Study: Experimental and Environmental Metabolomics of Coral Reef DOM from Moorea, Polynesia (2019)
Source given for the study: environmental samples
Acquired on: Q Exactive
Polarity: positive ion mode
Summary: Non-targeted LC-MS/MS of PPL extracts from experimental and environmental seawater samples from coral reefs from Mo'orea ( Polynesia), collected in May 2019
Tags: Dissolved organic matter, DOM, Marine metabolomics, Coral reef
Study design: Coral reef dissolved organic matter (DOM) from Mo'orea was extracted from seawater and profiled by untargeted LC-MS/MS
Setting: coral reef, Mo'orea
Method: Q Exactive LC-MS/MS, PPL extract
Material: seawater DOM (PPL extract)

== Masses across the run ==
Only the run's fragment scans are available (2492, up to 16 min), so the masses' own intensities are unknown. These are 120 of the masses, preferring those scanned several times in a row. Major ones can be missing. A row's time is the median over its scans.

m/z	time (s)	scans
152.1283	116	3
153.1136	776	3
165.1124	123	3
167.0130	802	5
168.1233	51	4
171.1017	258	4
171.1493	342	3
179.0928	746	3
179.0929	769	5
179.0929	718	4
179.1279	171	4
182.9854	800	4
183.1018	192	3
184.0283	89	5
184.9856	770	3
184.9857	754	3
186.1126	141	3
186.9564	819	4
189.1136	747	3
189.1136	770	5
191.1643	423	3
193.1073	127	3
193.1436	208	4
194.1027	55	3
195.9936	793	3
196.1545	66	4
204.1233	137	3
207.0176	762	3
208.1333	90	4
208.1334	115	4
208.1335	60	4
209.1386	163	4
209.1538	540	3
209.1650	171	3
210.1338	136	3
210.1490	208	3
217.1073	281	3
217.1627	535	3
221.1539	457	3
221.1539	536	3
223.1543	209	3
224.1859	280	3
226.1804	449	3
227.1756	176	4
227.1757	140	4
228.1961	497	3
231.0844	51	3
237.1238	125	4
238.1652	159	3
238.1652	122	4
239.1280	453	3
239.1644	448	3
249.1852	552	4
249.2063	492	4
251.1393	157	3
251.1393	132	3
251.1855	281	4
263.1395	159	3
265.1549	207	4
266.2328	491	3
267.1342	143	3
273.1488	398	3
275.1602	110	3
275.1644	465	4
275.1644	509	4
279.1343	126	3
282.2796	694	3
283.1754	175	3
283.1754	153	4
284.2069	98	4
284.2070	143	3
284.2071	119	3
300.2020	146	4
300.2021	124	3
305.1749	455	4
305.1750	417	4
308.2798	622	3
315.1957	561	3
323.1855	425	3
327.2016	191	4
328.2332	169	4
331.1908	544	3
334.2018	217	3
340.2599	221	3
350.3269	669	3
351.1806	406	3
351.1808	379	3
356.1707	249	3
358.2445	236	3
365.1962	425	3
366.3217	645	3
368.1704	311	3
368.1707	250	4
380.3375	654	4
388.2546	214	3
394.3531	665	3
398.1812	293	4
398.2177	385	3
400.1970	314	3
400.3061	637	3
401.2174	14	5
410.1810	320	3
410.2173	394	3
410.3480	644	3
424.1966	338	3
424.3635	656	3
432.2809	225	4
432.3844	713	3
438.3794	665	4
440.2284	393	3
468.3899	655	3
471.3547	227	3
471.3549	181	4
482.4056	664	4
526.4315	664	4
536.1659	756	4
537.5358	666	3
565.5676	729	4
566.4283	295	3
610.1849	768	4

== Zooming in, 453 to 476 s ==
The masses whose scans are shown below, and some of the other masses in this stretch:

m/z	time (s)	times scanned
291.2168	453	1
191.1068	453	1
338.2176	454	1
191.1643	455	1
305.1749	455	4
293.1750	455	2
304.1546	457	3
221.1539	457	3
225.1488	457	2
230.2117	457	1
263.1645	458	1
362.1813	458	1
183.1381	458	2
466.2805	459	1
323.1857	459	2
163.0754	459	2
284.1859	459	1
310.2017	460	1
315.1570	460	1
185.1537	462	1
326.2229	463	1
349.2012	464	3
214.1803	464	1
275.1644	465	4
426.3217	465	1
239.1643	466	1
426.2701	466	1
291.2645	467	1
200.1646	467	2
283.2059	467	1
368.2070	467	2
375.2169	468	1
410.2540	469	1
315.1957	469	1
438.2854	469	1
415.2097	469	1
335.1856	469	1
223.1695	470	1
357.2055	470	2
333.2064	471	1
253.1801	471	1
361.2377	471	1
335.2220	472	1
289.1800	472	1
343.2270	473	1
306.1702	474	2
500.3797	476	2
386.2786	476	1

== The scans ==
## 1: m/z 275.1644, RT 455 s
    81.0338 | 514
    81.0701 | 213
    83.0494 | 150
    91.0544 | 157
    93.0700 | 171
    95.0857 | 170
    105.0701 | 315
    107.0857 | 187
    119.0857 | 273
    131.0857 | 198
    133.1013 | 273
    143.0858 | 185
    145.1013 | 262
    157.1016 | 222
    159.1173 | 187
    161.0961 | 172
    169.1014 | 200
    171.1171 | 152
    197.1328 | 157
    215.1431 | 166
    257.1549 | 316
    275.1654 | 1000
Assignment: Composition C17H23O3+; not identified further.
Peak formulas, by exact mass:
  81.0338 C5H5O+
  81.0701 C6H9+
  83.0494 C5H7O+
  91.0544 C7H7+
  93.0700 C7H9+
  95.0857 C7H11+
  105.0701 C8H9+
  107.0857 C8H11+
  119.0857 C9H11+
  131.0857 C10H11+
  143.0858 C11H11+
  157.1016 C12H13+
  159.1173 C12H15+
  161.0961 C11H13O+
  169.1014 C13H13+
  171.1171 C13H15+
  197.1328 C15H17+ loss of C2H6O3
  215.1431 C15H19O+ loss of C2H4O2
  275.1654 C17H23O3+ (precursor)

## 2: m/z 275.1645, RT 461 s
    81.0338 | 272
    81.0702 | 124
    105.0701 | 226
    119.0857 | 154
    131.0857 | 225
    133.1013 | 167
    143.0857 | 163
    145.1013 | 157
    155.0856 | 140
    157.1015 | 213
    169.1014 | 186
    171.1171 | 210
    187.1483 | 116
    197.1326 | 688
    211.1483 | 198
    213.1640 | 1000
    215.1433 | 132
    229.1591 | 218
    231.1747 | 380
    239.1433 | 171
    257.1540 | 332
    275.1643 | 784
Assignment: Composition C17H23O3+; not identified further.
Peak formulas, by exact mass:
  81.0338 C5H5O+
  81.0702 C6H9+
  105.0701 C8H9+
  119.0857 C9H11+
  131.0857 C10H11+
  143.0857 C11H11+
  155.0856 C12H11+
  157.1015 C12H13+
  169.1014 C13H13+
  171.1171 C13H15+
  187.1483 C14H19+ loss of C3H4O3
  197.1326 C15H17+ loss of C2H6O3
  211.1483 C16H19+ loss of CH2O2 + H2O
  213.1640 C16H21+ loss of CH2O3
  215.1433 C15H19O+ loss of C2H4O2
  229.1591 C16H21O+ loss of CH2O2
  231.1747 C16H23O+ loss of CO2
  239.1433 C17H19O+ loss of 2 H2O
  257.1540 C17H21O2+ loss of H2O
  275.1643 C17H23O3+ (precursor)

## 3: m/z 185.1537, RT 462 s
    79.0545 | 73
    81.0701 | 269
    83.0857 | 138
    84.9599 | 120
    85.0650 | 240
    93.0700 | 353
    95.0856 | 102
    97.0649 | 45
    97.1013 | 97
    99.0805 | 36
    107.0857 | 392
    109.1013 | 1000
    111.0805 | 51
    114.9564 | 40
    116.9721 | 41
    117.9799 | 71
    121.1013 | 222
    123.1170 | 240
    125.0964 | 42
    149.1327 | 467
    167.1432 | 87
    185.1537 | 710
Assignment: Likely formula C11H20O2 ([M+H]+, ion C11H21O2+).
Peak formulas, by exact mass:
  79.0545 C6H7+
  81.0701 C6H9+
  83.0857 C6H11+
  85.0650 C5H9O+
  93.0700 C7H9+
  95.0856 C7H11+ loss of C4H10O2
  97.0649 C6H9O+ loss of C5H12O
  97.1013 C7H13+ loss of C4H8O2
  107.0857 C8H11+
  109.1013 C8H13+ loss of C3H8O2
  111.0805 C7H11O+ loss of C4H10O
  123.1170 C9H15+ loss of C2H6O2
  125.0964 C8H13O+ loss of C3H8O
  149.1327 C11H17+ loss of 2 H2O
  167.1432 C11H19O+ loss of H2O
  185.1537 C11H21O2+ (precursor)

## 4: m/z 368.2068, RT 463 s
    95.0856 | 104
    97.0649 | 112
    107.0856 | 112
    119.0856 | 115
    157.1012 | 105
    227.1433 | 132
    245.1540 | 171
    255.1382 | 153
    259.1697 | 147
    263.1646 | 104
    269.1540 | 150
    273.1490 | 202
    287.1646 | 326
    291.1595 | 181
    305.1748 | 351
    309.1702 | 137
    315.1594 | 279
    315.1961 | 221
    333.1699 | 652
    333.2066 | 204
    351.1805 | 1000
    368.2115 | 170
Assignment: Likely formula C19H26O6 ([M+NH4]+, ion C19H30NO6+).
Peak formulas, by exact mass:
  95.0856 C7H11+
  97.0649 C6H9O+
  107.0856 C8H11+
  119.0856 C9H11+
  157.1012 C12H13+
  227.1433 C16H19O+
  245.1540 C16H21O2+
  255.1382 C17H19O2+
  259.1697 C17H23O2+
  263.1646 C16H23O3+
  269.1540 C18H21O2+
  273.1490 C17H21O3+
  287.1646 C18H23O3+
  291.1595 C17H23O4+ loss of C2H7NO2
  305.1748 C18H25O4+ loss of CH5NO2
  309.1702 C17H25O5+ loss of C2H5NO
  315.1594 C19H23O4+ loss of 2 H2O + NH3
  333.1699 C19H25O5+ loss of H2O + NH3
  351.1805 C19H27O6+ loss of NH3
  368.2115 C19H30NO6+ (precursor)

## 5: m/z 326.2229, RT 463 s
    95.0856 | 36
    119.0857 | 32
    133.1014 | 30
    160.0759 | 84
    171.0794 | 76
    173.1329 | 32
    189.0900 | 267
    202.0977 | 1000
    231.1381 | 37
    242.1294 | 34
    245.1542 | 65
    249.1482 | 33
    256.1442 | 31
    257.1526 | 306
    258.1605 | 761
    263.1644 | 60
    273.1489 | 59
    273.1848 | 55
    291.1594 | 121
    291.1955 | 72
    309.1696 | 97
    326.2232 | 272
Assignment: Likely formula C20H27N3O ([M+H]+, ion C20H28N3O+).
Peak formulas, by exact mass:
  160.0759 C10H10NO+
  189.0900 C10H11N3O+•
  202.0977 C11H12N3O+
  257.1526 C15H19N3O+•
  258.1605 C15H20N3O+ loss of C5H8
  326.2232 C20H28N3O+ (precursor)

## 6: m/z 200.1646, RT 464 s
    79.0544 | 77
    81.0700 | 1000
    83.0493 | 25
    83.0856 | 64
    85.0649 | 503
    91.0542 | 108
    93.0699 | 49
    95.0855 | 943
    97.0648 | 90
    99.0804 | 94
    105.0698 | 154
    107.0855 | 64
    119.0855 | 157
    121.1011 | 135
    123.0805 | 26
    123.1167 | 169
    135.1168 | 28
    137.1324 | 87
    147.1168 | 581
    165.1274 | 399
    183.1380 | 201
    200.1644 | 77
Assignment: Composition C11H22NO2+; not identified further.
Peak formulas, by exact mass:
  79.0544 C6H7+
  81.0700 C6H9+
  83.0856 C6H11+
  85.0649 C5H9O+
  91.0542 C7H7+
  93.0699 C7H9+
  95.0855 C7H11+
  97.0648 C6H9O+
  99.0804 C6H11O+
  105.0698 C8H9+
  107.0855 C8H11+
  119.0855 C9H11+
  123.1167 C9H15+ loss of C2H7NO2
  137.1324 C10H17+ loss of CH5NO2
  147.1168 C11H15+ loss of 2 H2O + NH3
  165.1274 C11H17O+ loss of H2O + NH3
  183.1380 C11H19O2+ loss of NH3
  200.1644 C11H22NO2+ (precursor)

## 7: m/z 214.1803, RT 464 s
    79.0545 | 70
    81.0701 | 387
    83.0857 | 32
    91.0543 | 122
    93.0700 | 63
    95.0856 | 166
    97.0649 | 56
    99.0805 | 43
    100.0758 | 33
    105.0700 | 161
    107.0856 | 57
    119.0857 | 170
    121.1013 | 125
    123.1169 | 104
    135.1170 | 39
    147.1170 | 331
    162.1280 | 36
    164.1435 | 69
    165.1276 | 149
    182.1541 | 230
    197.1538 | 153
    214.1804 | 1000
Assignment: Composition C12H24NO2+; not identified further.
Peak formulas, by exact mass:
  79.0545 C6H7+
  81.0701 C6H9+
  83.0857 C6H11+
  91.0543 C7H7+
  93.0700 C7H9+
  95.0856 C7H11+
  97.0649 C6H9O+
  99.0805 C6H11O+
  100.0758 C5H10NO+
  105.0700 C8H9+
  107.0856 C8H11+
  119.0857 C9H11+
  123.1169 C9H15+ loss of C3H9NO2
  135.1170 C10H15+
  147.1170 C11H15+
  162.1280 C11H16N+
  164.1435 C11H18N+
  165.1276 C11H17O+
  182.1541 C11H20NO+ loss of CH4O
  197.1538 C12H21O2+ loss of NH3
  214.1804 C12H24NO2+ (precursor)

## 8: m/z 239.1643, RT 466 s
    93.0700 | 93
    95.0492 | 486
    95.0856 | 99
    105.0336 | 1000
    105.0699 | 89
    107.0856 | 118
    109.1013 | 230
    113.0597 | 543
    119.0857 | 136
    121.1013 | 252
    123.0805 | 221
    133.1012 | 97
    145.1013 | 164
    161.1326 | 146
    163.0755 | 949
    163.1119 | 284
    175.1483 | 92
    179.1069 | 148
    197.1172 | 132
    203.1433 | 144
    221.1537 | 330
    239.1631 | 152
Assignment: Likely formula C14H22O3 ([M+H]+, ion C14H23O3+).
Peak formulas, by exact mass:
  93.0700 C7H9+
  95.0492 C6H7O+
  95.0856 C7H11+
  105.0336 C7H5O+
  105.0699 C8H9+
  107.0856 C8H11+
  109.1013 C8H13+
  113.0597 C6H9O2+
  119.0857 C9H11+
  123.0805 C8H11O+
  161.1326 C12H17+ loss of C2H6O3
  163.1119 C11H15O+ loss of C3H8O2
  175.1483 C13H19+ loss of CH2O2 + H2O
  179.1069 C11H15O2+ loss of C3H8O
  197.1172 C11H17O3+ loss of C3H6
  203.1433 C14H19O+ loss of 2 H2O
  221.1537 C14H21O2+ loss of H2O
  239.1631 C14H23O3+ (precursor)

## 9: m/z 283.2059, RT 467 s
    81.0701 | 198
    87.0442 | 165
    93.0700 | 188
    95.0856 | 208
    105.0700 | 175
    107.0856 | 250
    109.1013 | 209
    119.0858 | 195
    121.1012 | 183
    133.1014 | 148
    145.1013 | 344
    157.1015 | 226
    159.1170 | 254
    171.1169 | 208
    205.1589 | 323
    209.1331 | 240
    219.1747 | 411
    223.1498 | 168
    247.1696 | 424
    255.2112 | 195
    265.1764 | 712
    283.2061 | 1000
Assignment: Composition C20H27O+; not identified further.
Peak formulas, by exact mass:
  81.0701 C6H9+
  93.0700 C7H9+
  95.0856 C7H11+
  105.0700 C8H9+
  107.0856 C8H11+
  109.1013 C8H13+
  119.0858 C9H11+
  157.1015 C12H13+
  159.1170 C12H15+
  171.1169 C13H15+
  205.1589 C14H21O+ loss of C6H6
  209.1331 C16H17+ loss of C4H10O
  219.1747 C15H23O+ loss of C5H4
  255.2112 C19H27+ loss of CO
  283.2061 C20H27O+ (precursor)

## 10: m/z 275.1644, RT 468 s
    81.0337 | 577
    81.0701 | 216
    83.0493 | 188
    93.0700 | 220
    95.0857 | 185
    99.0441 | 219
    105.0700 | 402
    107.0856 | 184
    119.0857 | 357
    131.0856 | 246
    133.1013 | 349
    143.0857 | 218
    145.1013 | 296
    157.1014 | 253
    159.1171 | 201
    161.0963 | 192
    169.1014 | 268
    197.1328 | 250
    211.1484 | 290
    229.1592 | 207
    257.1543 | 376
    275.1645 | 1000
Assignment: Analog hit: Damsin | C=C1C(=O)OC2C1CCC(C)C1CCC(=O)C12C | [M+H]+ | delta +26.0157 | +C2H2. (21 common, 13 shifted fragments) That gives C17H22O3 ([M+H]+). Treat the relationship as a lead only.
Peak formulas, by exact mass:
  81.0701 C6H9+
  93.0700 C7H9+
  95.0857 C7H11+
  105.0700 C8H9+
  107.0856 C8H11+
  119.0857 C9H11+
  131.0856 C10H11+
  143.0857 C11H11+
  157.1014 C12H13+
  159.1171 C12H15+
  161.0963 C11H13O+
  169.1014 C13H13+
  197.1328 C15H17+ loss of C2H6O3
  211.1484 C16H19+ loss of CH2O2 + H2O
  229.1592 C16H21O+ loss of CH2O2
  257.1543 C17H21O2+ loss of H2O
  275.1645 C17H23O3+ (precursor)

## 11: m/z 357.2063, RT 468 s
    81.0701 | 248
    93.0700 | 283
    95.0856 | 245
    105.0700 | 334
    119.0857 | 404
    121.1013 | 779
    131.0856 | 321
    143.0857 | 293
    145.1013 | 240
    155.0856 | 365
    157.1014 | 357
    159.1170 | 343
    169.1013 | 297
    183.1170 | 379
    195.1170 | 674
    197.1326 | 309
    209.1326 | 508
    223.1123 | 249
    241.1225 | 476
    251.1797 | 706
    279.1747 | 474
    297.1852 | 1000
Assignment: Composition C22H29O4+; not identified further.
Peak formulas, by exact mass:
  81.0701 C6H9+
  93.0700 C7H9+
  95.0856 C7H11+
  105.0700 C8H9+
  119.0857 C9H11+
  131.0856 C10H11+
  143.0857 C11H11+
  155.0856 C12H11+
  157.1014 C12H13+
  159.1170 C12H15+
  169.1013 C13H13+
  183.1170 C14H15+
  195.1170 C15H15+
  197.1326 C15H17+
  209.1326 C16H17+
  223.1123 C16H15O+
  241.1225 C16H17O2+
  251.1797 C19H23+
  279.1747 C20H23O+ loss of C2H6O3
  297.1852 C20H25O2+ loss of C2H4O2

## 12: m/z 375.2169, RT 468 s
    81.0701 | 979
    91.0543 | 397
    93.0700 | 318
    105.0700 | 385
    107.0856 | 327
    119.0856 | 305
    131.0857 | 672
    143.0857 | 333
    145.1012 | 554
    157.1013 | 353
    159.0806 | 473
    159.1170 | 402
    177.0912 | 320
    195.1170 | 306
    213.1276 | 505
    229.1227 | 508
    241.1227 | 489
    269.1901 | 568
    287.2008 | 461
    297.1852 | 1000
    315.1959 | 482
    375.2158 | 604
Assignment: Composition C22H31O5+; not identified further.
Peak formulas, by exact mass:
  81.0701 C6H9+
  91.0543 C7H7+
  93.0700 C7H9+
  105.0700 C8H9+
  107.0856 C8H11+
  119.0856 C9H11+
  131.0857 C10H11+
  143.0857 C11H11+
  157.1013 C12H13+
  159.0806 C11H11O+
  159.1170 C12H15+
  177.0912 C11H13O2+
  195.1170 C15H15+
  213.1276 C15H17O+
  229.1227 C15H17O2+
  241.1227 C16H17O2+
  269.1901 C19H25O+
  287.2008 C19H27O2+ loss of C3H4O3
  297.1852 C20H25O2+ loss of C2H6O3
  315.1959 C20H27O3+ loss of C2H4O2
  375.2158 C22H31O5+ (precursor)

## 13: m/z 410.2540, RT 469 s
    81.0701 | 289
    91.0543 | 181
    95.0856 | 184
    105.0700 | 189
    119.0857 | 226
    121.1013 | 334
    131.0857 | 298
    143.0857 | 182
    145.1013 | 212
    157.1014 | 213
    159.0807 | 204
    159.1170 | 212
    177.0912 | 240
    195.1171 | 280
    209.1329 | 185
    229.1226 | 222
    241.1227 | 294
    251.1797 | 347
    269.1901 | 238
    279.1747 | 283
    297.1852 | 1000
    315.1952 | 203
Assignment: Likely formula C22H32O6 ([M+NH4]+, ion C22H36NO6+).
Peak formulas, by exact mass:
  81.0701 C6H9+
  91.0543 C7H7+
  95.0856 C7H11+
  105.0700 C8H9+
  119.0857 C9H11+
  131.0857 C10H11+
  143.0857 C11H11+
  157.1014 C12H13+
  159.0807 C11H11O+
  159.1170 C12H15+
  177.0912 C11H13O2+
  195.1171 C15H15+
  209.1329 C16H17+
  251.1797 C19H23+
  269.1901 C19H25O+
  279.1747 C20H23O+
  297.1852 C20H25O2+
  315.1952 C20H27O3+

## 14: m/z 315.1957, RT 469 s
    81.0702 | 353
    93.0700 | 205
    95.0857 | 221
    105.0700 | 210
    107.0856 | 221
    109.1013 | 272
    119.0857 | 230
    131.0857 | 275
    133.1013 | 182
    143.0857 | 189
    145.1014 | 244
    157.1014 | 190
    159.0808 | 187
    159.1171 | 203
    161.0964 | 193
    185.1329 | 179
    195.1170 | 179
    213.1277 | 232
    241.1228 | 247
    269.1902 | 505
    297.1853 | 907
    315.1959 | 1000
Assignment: Composition C20H27O3+; not identified further.
Peak formulas, by exact mass:
  81.0702 C6H9+
  93.0700 C7H9+
  95.0857 C7H11+
  105.0700 C8H9+
  107.0856 C8H11+
  109.1013 C8H13+
  119.0857 C9H11+
  131.0857 C10H11+
  143.0857 C11H11+
  157.1014 C12H13+
  159.0808 C11H11O+
  159.1171 C12H15+
  161.0964 C11H13O+
  185.1329 C14H17+
  195.1170 C15H15+
  213.1277 C15H17O+
  241.1228 C16H17O2+ loss of C4H10O
  269.1902 C19H25O+ loss of CH2O2
  297.1853 C20H25O2+ loss of H2O
  315.1959 C20H27O3+ (precursor)

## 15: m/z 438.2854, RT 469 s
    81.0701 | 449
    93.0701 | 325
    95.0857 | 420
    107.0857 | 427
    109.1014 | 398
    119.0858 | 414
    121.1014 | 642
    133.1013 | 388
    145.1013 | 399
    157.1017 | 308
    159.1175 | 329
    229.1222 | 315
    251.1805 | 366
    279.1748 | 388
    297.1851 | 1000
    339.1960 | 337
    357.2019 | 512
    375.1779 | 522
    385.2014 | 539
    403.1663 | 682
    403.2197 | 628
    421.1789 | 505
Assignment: Likely formula C24H36O6 ([M+NH4]+, ion C24H40NO6+).
Peak formulas, by exact mass:
  81.0701 C6H9+
  93.0701 C7H9+
  95.0857 C7H11+
  107.0857 C8H11+
  109.1014 C8H13+
  119.0858 C9H11+
  157.1017 C12H13+
  159.1175 C12H15+
  229.1222 C15H17O2+
  339.1960 C22H27O3+

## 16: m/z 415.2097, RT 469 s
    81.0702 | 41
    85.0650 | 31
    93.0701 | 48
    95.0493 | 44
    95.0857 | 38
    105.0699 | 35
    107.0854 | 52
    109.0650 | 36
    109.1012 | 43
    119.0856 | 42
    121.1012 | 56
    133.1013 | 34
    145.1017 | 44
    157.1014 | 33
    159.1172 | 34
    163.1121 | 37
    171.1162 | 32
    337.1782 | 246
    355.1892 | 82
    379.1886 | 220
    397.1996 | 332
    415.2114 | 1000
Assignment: Comes out with scan 13, and together they fit one molecule, C22H32O6, as [M+NH4]+ there and [M+Na]+ here. That would make the ion C22H32NaO6+.
Peak formulas, by exact mass:
  81.0702 C6H9+
  85.0650 C5H9O+
  93.0701 C7H9+
  95.0493 C6H7O+
  95.0857 C7H11+
  105.0699 C8H9+
  107.0854 C8H11+
  109.0650 C7H9O+
  109.1012 C8H13+
  119.0856 C9H11+
  157.1014 C12H13+
  159.1172 C12H15+
  163.1121 C11H15O+
  171.1162 C13H15+
  337.1782 C20H26NaO3+ loss of C2H6O3
  355.1892 C20H28NaO4+ loss of C2H4O2
  397.1996 C22H30NaO5+ loss of H2O
  415.2114 C22H32NaO6+ (precursor)

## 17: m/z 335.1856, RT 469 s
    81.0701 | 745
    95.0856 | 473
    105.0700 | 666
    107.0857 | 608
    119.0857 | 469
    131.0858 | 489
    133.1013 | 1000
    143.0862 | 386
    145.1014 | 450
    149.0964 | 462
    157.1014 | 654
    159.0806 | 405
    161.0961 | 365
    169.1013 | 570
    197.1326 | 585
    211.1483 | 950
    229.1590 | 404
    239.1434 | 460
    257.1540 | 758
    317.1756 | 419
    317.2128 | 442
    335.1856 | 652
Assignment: Composition C19H27O5+; not identified further.
Peak formulas, by exact mass:
  81.0701 C6H9+
  95.0856 C7H11+
  105.0700 C8H9+
  107.0857 C8H11+
  119.0857 C9H11+
  131.0858 C10H11+
  143.0862 C11H11+
  149.0964 C10H13O+
  157.1014 C12H13+
  159.0806 C11H11O+
  161.0961 C11H13O+
  169.1013 C13H13+
  197.1326 C15H17+
  211.1483 C16H19+
  229.1590 C16H21O+
  239.1434 C17H19O+
  257.1540 C17H21O2+ loss of C2H6O3
  317.1756 C19H25O4+ loss of H2O
  335.1856 C19H27O5+ (precursor)

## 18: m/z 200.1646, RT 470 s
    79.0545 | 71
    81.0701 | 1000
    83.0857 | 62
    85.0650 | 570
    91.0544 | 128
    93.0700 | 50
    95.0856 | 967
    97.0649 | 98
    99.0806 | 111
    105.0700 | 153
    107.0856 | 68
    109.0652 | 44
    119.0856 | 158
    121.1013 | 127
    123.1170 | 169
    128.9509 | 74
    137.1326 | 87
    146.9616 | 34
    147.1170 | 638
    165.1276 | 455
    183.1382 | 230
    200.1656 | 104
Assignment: Composition C11H22NO2+; not identified further.
Peak formulas, by exact mass:
  79.0545 C6H7+
  81.0701 C6H9+
  83.0857 C6H11+
  85.0650 C5H9O+
  91.0544 C7H7+
  93.0700 C7H9+
  95.0856 C7H11+
  97.0649 C6H9O+
  99.0806 C6H11O+
  105.0700 C8H9+
  107.0856 C8H11+
  109.0652 C7H9O+
  119.0856 C9H11+
  123.1170 C9H15+ loss of C2H7NO2
  137.1326 C10H17+ loss of CH5NO2
  147.1170 C11H15+ loss of 2 H2O + NH3
  165.1276 C11H17O+ loss of H2O + NH3
  183.1382 C11H19O2+ loss of NH3
  200.1656 C11H22NO2+ (precursor)

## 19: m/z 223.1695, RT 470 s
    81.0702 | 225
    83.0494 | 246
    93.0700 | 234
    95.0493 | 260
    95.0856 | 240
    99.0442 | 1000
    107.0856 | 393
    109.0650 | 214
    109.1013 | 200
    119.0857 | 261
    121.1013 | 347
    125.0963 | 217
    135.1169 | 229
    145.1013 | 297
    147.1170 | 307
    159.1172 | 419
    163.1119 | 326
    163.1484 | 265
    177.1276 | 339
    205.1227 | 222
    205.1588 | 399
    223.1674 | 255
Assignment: Likely formula C14H22O2 ([M+H]+, ion C14H23O2+).
Peak formulas, by exact mass:
  81.0702 C6H9+
  83.0494 C5H7O+
  93.0700 C7H9+
  95.0493 C6H7O+
  95.0856 C7H11+
  99.0442 C5H7O2+
  107.0856 C8H11+
  109.0650 C7H9O+
  109.1013 C8H13+
  119.0857 C9H11+
  125.0963 C8H13O+ loss of C6H10O
  135.1169 C10H15+ loss of C4H8O2
  147.1170 C11H15+ loss of C3H8O2
  159.1172 C12H15+
  163.1119 C11H15O+ loss of C3H8O
  163.1484 C12H19+ loss of C2H4O2
  177.1276 C12H17O+ loss of C2H6O
  205.1588 C14H21O+ loss of H2O
  223.1674 C14H23O2+ (precursor)

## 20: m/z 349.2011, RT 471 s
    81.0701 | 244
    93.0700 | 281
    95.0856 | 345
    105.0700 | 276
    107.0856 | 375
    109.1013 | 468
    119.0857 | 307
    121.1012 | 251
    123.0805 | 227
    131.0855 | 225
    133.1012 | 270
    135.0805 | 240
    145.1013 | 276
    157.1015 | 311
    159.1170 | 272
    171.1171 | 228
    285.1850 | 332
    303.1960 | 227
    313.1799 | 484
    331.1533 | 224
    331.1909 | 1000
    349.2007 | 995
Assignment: Composition C20H29O5+; not identified further.
Peak formulas, by exact mass:
  81.0701 C6H9+
  93.0700 C7H9+
  95.0856 C7H11+
  105.0700 C8H9+
  107.0856 C8H11+
  109.1013 C8H13+
  119.0857 C9H11+
  123.0805 C8H11O+
  131.0855 C10H11+
  135.0805 C9H11O+
  157.1015 C12H13+
  159.1170 C12H15+
  171.1171 C13H15+
  285.1850 C19H25O2+ loss of CH2O2 + H2O
  303.1960 C19H27O3+ loss of CH2O2
  313.1799 C20H25O3+ loss of 2 H2O
  331.1909 C20H27O4+ loss of H2O
  349.2007 C20H29O5+ (precursor)

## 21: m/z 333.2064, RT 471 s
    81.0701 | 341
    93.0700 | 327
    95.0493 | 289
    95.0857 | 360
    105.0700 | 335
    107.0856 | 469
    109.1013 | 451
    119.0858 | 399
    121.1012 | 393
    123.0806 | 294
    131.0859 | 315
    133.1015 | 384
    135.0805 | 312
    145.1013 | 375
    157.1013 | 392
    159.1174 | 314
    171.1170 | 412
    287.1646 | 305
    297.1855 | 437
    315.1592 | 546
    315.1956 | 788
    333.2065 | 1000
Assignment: Composition C20H29O4+; not identified further.
Peak formulas, by exact mass:
  81.0701 C6H9+
  93.0700 C7H9+
  95.0493 C6H7O+
  95.0857 C7H11+
  105.0700 C8H9+
  107.0856 C8H11+
  109.1013 C8H13+
  119.0858 C9H11+
  123.0806 C8H11O+
  131.0859 C10H11+
  135.0805 C9H11O+
  157.1013 C12H13+
  159.1174 C12H15+
  171.1170 C13H15+
  287.1646 C18H23O3+ loss of C2H6O
  297.1855 C20H25O2+ loss of 2 H2O
  315.1956 C20H27O3+ loss of H2O
  333.2065 C20H29O4+ (precursor)

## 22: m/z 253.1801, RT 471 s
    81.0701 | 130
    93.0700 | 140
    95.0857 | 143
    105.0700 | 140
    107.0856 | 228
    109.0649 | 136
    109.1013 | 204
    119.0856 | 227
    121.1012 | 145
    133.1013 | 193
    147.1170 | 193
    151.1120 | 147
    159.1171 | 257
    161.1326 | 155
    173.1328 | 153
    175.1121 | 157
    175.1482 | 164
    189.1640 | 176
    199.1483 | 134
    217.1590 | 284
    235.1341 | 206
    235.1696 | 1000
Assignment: Likely formula C15H24O3 ([M+H]+, ion C15H25O3+).
Peak formulas, by exact mass:
  81.0701 C6H9+
  93.0700 C7H9+
  95.0857 C7H11+
  105.0700 C8H9+
  107.0856 C8H11+
  109.0649 C7H9O+
  109.1013 C8H13+
  119.0856 C9H11+
  147.1170 C11H15+
  151.1120 C10H15O+
  159.1171 C12H15+
  161.1326 C12H17+ loss of C3H8O3
  173.1328 C13H17+
  175.1121 C12H15O+
  175.1482 C13H19+ loss of C2H6O3
  189.1640 C14H21+ loss of CH2O2 + H2O
  199.1483 C15H19+ loss of 3 H2O
  217.1590 C15H21O+ loss of 2 H2O
  235.1696 C15H23O2+ loss of H2O

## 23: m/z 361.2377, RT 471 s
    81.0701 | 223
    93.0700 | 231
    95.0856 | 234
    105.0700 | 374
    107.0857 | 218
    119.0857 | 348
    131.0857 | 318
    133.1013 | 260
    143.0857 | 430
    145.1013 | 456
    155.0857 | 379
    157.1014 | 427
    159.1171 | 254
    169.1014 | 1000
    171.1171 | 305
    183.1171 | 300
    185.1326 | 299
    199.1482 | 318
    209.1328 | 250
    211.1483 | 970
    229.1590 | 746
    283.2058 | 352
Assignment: Composition C22H33O4+; not identified further.
Peak formulas, by exact mass:
  81.0701 C6H9+
  93.0700 C7H9+
  95.0856 C7H11+
  105.0700 C8H9+
  107.0857 C8H11+
  119.0857 C9H11+
  131.0857 C10H11+
  143.0857 C11H11+
  155.0857 C12H11+
  157.1014 C12H13+
  159.1171 C12H15+
  169.1014 C13H13+
  171.1171 C13H15+
  183.1171 C14H15+
  185.1326 C14H17+
  199.1482 C15H19+
  211.1483 C16H19+
  229.1590 C16H21O+
  283.2058 C20H27O+ loss of C2H6O3

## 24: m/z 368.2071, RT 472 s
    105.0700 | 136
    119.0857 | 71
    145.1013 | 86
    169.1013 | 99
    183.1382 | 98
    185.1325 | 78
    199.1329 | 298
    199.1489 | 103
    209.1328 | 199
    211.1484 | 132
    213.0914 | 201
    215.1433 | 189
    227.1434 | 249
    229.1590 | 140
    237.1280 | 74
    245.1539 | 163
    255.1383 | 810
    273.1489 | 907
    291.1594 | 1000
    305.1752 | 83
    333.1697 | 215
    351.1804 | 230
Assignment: Likely formula C19H26O6 ([M+NH4]+, ion C19H30NO6+).
Peak formulas, by exact mass:
  105.0700 C8H9+
  119.0857 C9H11+
  169.1013 C13H13+
  183.1382 C11H19O2+
  185.1325 C14H17+
  199.1329 C11H19O3+
  199.1489 C15H19+
  209.1328 C16H17+
  211.1484 C16H19+
  215.1433 C15H19O+
  227.1434 C16H19O+
  229.1590 C16H21O+
  237.1280 C17H17O+
  245.1539 C16H21O2+
  255.1383 C17H19O2+
  273.1489 C17H21O3+
  291.1594 C17H23O4+ loss of C2H7NO2
  305.1752 C18H25O4+ loss of CH5NO2
  333.1697 C19H25O5+ loss of H2O + NH3
  351.1804 C19H27O6+ loss of NH3

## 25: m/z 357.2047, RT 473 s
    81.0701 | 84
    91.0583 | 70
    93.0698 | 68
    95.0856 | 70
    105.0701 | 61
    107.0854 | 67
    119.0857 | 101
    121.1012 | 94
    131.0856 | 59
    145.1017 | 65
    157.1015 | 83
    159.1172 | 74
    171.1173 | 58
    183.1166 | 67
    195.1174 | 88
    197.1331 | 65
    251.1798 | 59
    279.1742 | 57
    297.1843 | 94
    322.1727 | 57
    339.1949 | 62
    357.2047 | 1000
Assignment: Appears at about the same time as scan 13, and the two masses fit one molecule, C22H32O6, as [M+NH4]+ there and [M+H-2H2O]+ here. Without that clue: Composition C20H30NaO4+; not identified further. This ion alone may not settle the call.
Peak formulas, by exact mass:
  81.0701 C6H9+
  93.0698 C7H9+
  95.0856 C7H11+
  105.0701 C8H9+
  107.0854 C8H11+
  119.0857 C9H11+
  131.0856 C10H11+
  157.1015 C12H13+
  159.1172 C12H15+
  171.1173 C13H15+
  183.1166 C14H15+
  195.1174 C15H15+
  197.1331 C15H17+
  251.1798 C19H23+
  279.1742 C20H23O+
  297.1843 C20H25O2+
  357.2047 C20H30NaO4+ (precursor)

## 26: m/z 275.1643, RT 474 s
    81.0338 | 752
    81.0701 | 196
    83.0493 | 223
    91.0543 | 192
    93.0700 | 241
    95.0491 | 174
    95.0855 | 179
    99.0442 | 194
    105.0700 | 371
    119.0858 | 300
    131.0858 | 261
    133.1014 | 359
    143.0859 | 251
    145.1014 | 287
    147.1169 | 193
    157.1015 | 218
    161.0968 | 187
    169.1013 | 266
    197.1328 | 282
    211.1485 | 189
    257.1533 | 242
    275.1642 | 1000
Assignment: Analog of 5-[2-(furan-3-yl)ethyl]-8-hydroxy-5,6,8a-trimethyl-3,4,4a,6,7,8-hexahydronaphthalene-1-carboxylic acid (CC1CC(O)C2(C)C(C(=O)O)=CCCC2C1(C)CCc1ccoc1); mass difference -58.0419, -C3H6O. 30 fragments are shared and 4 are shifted. Formula C17H22O3, [M+H]+. The link is tentative.
Peak formulas, by exact mass:
  81.0338 C5H5O+
  81.0701 C6H9+
  91.0543 C7H7+
  93.0700 C7H9+
  95.0491 C6H7O+
  95.0855 C7H11+
  105.0700 C8H9+
  119.0858 C9H11+
  131.0858 C10H11+
  143.0859 C11H11+
  147.1169 C11H15+
  157.1015 C12H13+
  161.0968 C11H13O+
  169.1013 C13H13+
  211.1485 C16H19+ loss of CH2O2 + H2O
  257.1533 C17H21O2+ loss of H2O
  275.1642 C17H23O3+ (precursor)

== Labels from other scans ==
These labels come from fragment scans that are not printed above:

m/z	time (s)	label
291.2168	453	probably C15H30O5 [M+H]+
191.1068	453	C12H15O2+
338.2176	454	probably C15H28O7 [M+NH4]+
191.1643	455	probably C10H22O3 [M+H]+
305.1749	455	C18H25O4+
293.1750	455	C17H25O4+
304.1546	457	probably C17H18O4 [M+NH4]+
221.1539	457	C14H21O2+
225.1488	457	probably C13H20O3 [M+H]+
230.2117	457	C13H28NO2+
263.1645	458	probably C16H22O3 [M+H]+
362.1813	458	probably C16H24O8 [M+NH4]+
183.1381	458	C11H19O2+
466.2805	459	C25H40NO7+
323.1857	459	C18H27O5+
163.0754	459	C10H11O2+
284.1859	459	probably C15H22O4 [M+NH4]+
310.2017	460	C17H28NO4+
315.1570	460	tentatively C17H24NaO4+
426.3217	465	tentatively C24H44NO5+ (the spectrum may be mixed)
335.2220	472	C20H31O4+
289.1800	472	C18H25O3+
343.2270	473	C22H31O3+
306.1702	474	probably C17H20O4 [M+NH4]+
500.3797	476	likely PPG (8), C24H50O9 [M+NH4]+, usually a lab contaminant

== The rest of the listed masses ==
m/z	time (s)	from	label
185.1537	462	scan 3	probably C11H20O2 [M+H]+
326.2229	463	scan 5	probably C20H27N3O [M+H]+
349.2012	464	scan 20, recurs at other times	C20H29O5+ (perhaps background, or a peak's tail)
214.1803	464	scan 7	C12H24NO2+
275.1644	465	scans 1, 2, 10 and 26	probably C17H22O3 [M+H]+
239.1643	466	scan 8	probably C14H22O3 [M+H]+
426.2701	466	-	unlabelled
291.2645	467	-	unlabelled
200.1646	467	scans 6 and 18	C11H22NO2+
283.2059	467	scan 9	C20H27O+
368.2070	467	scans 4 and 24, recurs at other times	probably C19H26O6 [M+NH4]+ (perhaps background, or a peak's tail)
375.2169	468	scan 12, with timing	probably [M+H-H2O]+ of the molecule that gives 410.2540 (C22H32O6)
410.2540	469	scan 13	probably C22H32O6 [M+NH4]+
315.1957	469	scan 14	C20H27O3+
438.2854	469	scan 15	probably C24H36O6 [M+NH4]+
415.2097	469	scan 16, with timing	probably [M+Na]+ of the molecule that gives 410.2540 (C22H32O6)
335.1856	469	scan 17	C19H27O5+
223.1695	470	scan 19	probably C14H22O2 [M+H]+
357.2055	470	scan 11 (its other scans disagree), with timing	probably [M+H-2H2O]+ of the molecule that gives 410.2540 (C22H32O6)
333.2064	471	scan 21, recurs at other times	C20H29O4+ (perhaps background, or a peak's tail)
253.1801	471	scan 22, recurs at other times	probably C15H24O3 [M+H]+ (perhaps background, or a peak's tail)
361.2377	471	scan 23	C22H33O4+
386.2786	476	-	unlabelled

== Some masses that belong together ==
- At 469 s, 4 masses probably come from one molecule, C22H32O6: 410.2540 [M+NH4]+, 415.2097 [M+Na]+, 375.2169 [M+H-H2O]+ and 357.2055 [M+H-2H2O]+.